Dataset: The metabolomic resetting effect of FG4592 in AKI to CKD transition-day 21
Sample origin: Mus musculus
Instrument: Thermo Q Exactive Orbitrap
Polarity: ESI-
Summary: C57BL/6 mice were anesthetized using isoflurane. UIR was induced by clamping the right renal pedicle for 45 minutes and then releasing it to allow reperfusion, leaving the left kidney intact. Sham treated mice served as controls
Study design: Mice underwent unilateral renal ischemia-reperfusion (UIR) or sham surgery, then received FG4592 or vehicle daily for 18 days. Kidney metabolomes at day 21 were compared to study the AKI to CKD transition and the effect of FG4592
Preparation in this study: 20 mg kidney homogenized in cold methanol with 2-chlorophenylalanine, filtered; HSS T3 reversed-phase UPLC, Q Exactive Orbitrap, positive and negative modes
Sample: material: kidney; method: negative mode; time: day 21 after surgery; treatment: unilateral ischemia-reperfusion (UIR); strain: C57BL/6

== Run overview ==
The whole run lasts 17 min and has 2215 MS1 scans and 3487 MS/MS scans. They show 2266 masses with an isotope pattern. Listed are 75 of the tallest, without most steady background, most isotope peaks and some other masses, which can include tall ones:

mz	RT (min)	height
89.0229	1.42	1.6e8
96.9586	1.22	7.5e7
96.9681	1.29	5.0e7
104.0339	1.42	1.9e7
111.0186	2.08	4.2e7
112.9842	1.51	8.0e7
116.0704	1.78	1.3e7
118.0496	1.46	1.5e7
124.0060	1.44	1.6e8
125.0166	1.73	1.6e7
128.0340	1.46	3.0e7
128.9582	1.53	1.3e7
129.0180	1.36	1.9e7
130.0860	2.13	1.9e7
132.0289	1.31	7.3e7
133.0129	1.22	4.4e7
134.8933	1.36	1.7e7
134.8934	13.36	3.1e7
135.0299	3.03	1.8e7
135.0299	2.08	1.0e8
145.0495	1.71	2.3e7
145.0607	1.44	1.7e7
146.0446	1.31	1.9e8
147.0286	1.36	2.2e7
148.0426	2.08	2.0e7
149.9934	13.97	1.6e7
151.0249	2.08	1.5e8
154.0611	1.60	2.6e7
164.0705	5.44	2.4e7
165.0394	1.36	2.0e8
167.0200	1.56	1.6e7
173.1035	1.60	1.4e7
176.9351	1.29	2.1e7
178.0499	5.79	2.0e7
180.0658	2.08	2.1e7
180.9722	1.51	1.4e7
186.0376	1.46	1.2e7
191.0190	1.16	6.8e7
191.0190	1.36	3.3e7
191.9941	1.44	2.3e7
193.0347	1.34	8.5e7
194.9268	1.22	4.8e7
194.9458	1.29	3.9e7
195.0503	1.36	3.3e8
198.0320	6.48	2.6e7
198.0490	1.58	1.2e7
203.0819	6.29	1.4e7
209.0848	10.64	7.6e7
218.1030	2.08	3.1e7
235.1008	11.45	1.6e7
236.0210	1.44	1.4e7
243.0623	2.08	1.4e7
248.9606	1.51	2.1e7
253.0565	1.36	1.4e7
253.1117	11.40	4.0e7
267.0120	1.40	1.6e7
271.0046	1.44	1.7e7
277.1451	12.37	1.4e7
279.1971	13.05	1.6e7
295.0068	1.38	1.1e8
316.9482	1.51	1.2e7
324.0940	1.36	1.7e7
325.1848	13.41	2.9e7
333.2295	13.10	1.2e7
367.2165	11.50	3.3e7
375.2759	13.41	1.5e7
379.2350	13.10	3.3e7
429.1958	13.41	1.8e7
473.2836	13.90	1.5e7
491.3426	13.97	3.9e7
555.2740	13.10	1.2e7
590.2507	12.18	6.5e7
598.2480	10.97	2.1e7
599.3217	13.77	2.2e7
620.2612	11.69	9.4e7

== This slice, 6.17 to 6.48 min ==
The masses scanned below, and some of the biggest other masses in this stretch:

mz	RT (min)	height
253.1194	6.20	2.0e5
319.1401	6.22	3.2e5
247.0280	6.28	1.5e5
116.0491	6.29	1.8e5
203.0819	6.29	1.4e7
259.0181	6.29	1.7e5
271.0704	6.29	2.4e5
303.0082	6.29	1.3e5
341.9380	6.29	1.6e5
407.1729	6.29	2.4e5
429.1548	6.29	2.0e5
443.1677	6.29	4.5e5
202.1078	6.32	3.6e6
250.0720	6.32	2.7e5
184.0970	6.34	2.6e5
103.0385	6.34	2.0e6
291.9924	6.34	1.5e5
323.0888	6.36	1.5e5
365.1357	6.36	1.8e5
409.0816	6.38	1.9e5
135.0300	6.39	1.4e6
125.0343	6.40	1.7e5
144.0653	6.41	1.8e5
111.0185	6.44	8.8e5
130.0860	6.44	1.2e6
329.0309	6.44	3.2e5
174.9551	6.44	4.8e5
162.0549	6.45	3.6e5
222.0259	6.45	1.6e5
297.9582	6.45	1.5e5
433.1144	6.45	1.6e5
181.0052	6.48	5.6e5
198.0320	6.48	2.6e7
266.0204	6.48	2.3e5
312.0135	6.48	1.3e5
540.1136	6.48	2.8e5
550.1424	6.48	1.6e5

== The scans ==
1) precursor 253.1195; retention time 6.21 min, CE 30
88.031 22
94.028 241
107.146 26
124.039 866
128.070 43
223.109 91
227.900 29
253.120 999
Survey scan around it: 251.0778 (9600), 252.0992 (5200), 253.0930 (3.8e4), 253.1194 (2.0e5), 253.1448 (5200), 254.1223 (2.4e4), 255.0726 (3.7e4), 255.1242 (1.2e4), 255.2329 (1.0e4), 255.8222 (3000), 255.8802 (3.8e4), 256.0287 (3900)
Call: Ion C12H17N2O4-, likely [M-H]- of C12H18N2O4; structure open. Confidence 1.00.
Ranked candidates for C12H18N2O4 [M-H]-: 0.23 pyrraline, NC(CCCCn1c(C=O)ccc1CO)C(=O)O; 0.06 Pyridosine, Cc1cc(=O)c(O)cn1CCCCC(N)C(=O)O; 0.03 NC(CCCC[n+]1cc([O-])cc(CO)c1)C(=O)O; 0.03 CCCCC(Nn1c(C=O)ccc1CO)C(=O)O; 0.65 something else
Peak formulas, by exact mass: 253.120 precursor; 223.109 C11H15N2O3- (CH2O lost); 128.070 C6H10NO2-; 124.039 C6H6NO2-; 94.028 C5H4NO-

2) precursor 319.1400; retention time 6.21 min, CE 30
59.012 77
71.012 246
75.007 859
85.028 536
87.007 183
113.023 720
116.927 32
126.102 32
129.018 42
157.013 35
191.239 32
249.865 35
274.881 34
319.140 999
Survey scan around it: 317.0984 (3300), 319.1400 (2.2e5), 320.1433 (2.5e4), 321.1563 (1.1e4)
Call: Ion C14H23O8-, likely [M-H]- of C14H24O8; structure open. Confidence 0.97.
Peak formulas, by exact mass: 319.140 precursor; 157.013 C6H5O5-; 129.018 C5H5O4-; 113.023 C5H5O3-; 87.007 C3H3O3-; 85.028 C4H5O2-; 75.007 C2H3O3-; 71.012 C3H3O2-; 59.012 C2H3O2-

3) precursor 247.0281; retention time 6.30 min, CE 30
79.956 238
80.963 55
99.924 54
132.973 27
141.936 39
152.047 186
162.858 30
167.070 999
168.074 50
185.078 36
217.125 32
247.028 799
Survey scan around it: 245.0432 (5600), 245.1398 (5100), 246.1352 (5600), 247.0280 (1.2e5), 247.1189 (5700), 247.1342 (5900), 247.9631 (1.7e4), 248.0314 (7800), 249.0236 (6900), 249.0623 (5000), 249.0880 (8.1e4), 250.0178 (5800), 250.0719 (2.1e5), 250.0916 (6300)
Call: Ion C9H11O6S-, likely [M-H]- of C9H12O6S; structure open. Confidence 0.96. Likely class: Organic sulfuric acids and derivatives.
Peak formulas, by exact mass: 247.028 precursor; 167.070 C9H11O3- (SO3 lost); 80.963 HO3S-

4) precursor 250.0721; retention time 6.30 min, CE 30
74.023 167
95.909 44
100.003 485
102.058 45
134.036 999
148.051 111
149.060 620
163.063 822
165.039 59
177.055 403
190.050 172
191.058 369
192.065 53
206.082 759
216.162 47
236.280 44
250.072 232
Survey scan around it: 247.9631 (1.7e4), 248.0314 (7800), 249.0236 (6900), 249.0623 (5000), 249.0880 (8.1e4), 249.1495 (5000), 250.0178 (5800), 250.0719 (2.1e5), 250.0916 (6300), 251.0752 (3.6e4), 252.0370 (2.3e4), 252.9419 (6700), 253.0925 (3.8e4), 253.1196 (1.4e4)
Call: Composition C12H12NO5-; not identified further. Confidence 1.00. Likely class: Carboxylic acids and derivatives.
Peak formulas, by exact mass: 250.072 precursor; 206.082 C11H12NO3- (CO2 lost); 192.065 C10H10NO3- (C2H2O2 lost); 190.050 C10H8NO3- (C2H4O2 lost); 177.055 C10H9O3- (C2H3NO2 lost); 149.060 C9H9O2-; 100.003 C3H2NO3-; 74.023 C2H4NO2-

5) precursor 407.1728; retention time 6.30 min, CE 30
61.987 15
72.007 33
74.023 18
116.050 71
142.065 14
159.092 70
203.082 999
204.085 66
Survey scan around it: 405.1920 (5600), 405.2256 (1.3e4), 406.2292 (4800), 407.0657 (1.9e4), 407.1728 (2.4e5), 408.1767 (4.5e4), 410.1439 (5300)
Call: Composition C22H23N4O4-; not identified further. Confidence 0.99. Likely class: Carboxylic acids and derivatives.
Peak formulas, by exact mass: 203.082 C11H11N2O2-; 159.092 C10H11N2-; 116.050 C8H6N-

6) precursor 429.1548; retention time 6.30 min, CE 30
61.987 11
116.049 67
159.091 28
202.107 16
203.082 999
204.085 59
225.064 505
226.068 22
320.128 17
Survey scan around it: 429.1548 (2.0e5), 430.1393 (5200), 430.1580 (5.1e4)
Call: Composition C22H22N4NaO4-; not identified further. Another ion of the same compound would help confirm this. Confidence 0.96.

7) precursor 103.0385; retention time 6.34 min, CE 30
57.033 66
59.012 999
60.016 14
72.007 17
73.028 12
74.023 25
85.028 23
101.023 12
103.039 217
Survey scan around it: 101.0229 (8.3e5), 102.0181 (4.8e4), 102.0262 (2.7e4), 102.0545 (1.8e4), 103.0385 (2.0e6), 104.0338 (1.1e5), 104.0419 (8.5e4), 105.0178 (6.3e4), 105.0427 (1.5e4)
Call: Composition C4H7O3-; not identified further. A better scan would help confirm this. Confidence 0.98.
Peak formulas, by exact mass: 103.039 precursor; 59.012 C2H3O2- (C2H4O lost); 57.033 C3H5O- (CH2O2 lost)

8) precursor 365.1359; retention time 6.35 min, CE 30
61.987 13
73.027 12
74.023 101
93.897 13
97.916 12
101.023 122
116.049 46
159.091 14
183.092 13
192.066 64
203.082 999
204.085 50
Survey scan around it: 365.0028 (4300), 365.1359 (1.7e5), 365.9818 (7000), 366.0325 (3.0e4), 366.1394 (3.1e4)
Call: Ion C17H21N2O7-, likely [M-H]- of C17H22N2O7; structure open. Confidence 0.96. Likely class: Carboxylic acids and derivatives.
Ranked candidates for C17H22N2O7 [M-H]-: 0.07 1-beta-D-Glucopyranosyl-L-tryptophan, NC(Cc1cn(C2OC(CO)C(O)C(O)C2O)c2ccccc12)C(=O)O; 0.05 N-(1-Deoxy-1-fructosyl)tryptophan, O=C(O)C(Cc1c[nH]c2ccccc12)NCC1(O)OC(CO)C(O)C1O; 0.05 NC(Cc1c[nH]c2ccccc12)C(=O)OCC1OC(O)C(O)C(O)C1O; 0.03 NC(Cc1c[nH]c2ccccc12)C(=O)OCC1OC(O)(CO)C(O)C1O; 0.03 NC(Cc1c[nH]c2ccccc12)C(=O)OC1C(O)OC(CO)C(O)C1O; 0.77 something else
Peak formulas, by exact mass: 203.082 C11H11N2O2-; 192.066 C10H10NO3-; 116.049 C8H6N-; 101.023 C4H5O3-; 74.023 C2H4NO2-

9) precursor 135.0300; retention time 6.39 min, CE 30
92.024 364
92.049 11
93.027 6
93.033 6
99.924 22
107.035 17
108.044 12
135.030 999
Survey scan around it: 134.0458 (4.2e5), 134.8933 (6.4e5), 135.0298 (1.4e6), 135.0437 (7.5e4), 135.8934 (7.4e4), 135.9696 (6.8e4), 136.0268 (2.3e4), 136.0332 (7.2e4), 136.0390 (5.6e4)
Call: Tentative composition C5H3N4O-. Confidence 0.81.
Peak formulas, by exact mass: 135.030 precursor; 107.035 C4H3N4- (CO lost); 92.024 C4H2N3- (HNCO lost)

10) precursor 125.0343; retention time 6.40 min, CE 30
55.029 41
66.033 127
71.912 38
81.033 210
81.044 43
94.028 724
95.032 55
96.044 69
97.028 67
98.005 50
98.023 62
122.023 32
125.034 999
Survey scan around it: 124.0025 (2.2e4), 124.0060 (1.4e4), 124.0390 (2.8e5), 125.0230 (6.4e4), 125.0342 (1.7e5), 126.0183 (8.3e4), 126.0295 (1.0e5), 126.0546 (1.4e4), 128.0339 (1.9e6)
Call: Ion C5H5N2O2-, likely [M-H]- of C5H6N2O2; structure open.

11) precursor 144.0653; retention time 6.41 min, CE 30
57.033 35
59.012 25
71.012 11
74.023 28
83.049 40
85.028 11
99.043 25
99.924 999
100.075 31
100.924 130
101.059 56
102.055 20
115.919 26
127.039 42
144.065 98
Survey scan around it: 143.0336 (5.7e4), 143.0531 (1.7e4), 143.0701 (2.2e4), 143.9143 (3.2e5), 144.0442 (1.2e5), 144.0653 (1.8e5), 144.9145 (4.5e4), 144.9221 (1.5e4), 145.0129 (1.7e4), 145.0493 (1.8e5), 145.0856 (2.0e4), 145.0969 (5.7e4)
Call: Composition C6H10NO3-; not identified further. Much of the strong signal is not assigned to this ion. The spectrum may be mixed.

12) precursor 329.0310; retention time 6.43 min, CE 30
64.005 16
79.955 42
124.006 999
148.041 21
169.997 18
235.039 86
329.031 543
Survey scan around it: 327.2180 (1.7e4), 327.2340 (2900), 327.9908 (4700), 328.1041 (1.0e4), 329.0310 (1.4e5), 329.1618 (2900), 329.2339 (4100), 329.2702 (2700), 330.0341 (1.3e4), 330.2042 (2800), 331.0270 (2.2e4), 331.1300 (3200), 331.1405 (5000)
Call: Ion C9H17N2O5S3-, likely [M-H]- of C9H18N2O5S3; structure open. Confidence 0.83. Likely class: Carboxylic acids and derivatives.
Ranked candidates for C9H18N2O5S3 [M-H]-: 0.48 CSCSCC(NC(C)=O)C(=O)NCCS(=O)(=O)O; 0.52 something else
Peak formulas, by exact mass: 329.031 precursor; 124.006 C2H6NO3S-

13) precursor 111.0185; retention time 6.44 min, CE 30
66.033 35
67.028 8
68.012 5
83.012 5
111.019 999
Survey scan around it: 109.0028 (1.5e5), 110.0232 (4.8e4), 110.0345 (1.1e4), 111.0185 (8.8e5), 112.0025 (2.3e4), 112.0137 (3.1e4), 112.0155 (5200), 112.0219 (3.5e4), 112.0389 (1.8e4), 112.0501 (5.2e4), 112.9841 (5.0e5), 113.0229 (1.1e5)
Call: Ion C4H3N2O2-, likely [M-H]- of C4H4N2O2; structure open.

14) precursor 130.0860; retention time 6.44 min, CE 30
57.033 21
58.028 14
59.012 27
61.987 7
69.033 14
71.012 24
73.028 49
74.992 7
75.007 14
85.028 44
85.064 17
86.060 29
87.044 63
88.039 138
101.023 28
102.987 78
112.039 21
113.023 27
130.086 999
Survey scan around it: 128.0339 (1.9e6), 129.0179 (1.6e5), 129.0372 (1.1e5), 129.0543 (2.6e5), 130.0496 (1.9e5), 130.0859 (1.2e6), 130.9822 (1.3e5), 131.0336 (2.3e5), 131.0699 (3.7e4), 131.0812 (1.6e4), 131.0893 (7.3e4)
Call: Ion C6H12NO2-, likely [M-H]- of C6H13NO2; structure open. Confidence 0.86.
Peak formulas, by exact mass: 130.086 precursor; 88.039 C3H6NO2- (C3H6 lost); 87.044 C4H7O2- (C2H5N lost); 86.060 C4H8NO- (C2H4O lost); 85.064 C5H9O- (CH3NO lost); 85.028 C4H5O2- (C2H7N lost); 73.028 C3H5O2- (C3H7N lost); 71.012 C3H3O2- (C3H9N lost); 69.033 C4H5O- (C2H7NO lost); 59.012 C2H3O2- (C4H9N lost); 58.028 C2H4NO- (C4H8O lost); 57.033 C3H5O- (C3H7NO lost)

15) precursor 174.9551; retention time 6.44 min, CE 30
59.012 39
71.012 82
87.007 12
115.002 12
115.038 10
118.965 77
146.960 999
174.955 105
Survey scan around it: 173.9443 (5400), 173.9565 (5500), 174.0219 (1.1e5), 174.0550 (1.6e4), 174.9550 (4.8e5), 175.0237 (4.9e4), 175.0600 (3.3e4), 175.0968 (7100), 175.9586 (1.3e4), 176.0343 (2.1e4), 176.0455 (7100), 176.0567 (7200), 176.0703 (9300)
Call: Likely inorganic or metal-containing ion. Confidence 0.80.

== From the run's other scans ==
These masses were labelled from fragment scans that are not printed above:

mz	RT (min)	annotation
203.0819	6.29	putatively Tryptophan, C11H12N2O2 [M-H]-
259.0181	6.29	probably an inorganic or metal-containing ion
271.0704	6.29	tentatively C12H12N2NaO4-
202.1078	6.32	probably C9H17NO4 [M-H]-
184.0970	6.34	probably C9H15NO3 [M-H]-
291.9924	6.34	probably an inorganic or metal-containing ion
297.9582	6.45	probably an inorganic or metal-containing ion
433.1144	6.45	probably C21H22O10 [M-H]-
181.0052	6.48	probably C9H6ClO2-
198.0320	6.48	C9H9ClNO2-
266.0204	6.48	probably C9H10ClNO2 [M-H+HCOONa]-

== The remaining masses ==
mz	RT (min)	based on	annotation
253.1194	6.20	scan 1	probably C12H18N2O4 [M-H]-
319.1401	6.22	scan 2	probably C14H24O8 [M-H]-
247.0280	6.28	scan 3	probably C9H12O6S [M-H]-
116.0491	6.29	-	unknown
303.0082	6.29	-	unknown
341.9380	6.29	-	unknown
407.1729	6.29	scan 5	C22H23N4O4-
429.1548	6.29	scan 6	probably C22H22N4NaO4-
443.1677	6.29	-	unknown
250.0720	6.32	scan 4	C12H12NO5-
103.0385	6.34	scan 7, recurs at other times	probably C4H7O3- (perhaps background, or a peak's tail)
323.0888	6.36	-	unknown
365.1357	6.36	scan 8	probably C17H22N2O7 [M-H]-
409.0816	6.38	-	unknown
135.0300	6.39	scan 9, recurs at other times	tentatively C5H3N4O- (perhaps background, or a peak's tail)
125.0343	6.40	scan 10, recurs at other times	probably C5H6N2O2 [M-H]- (perhaps background, or a peak's tail)
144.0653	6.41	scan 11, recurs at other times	probably C6H10NO3- (the spectrum may be mixed) (perhaps background, or a peak's tail)
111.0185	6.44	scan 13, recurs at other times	probably C4H4N2O2 [M-H]- (perhaps background, or a peak's tail)
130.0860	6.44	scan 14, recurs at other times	probably C6H13NO2 [M-H]- (perhaps background, or a peak's tail)
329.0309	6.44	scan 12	probably C9H18N2O5S3 [M-H]-
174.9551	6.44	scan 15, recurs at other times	probably an inorganic or metal-containing ion (perhaps background, or a peak's tail)
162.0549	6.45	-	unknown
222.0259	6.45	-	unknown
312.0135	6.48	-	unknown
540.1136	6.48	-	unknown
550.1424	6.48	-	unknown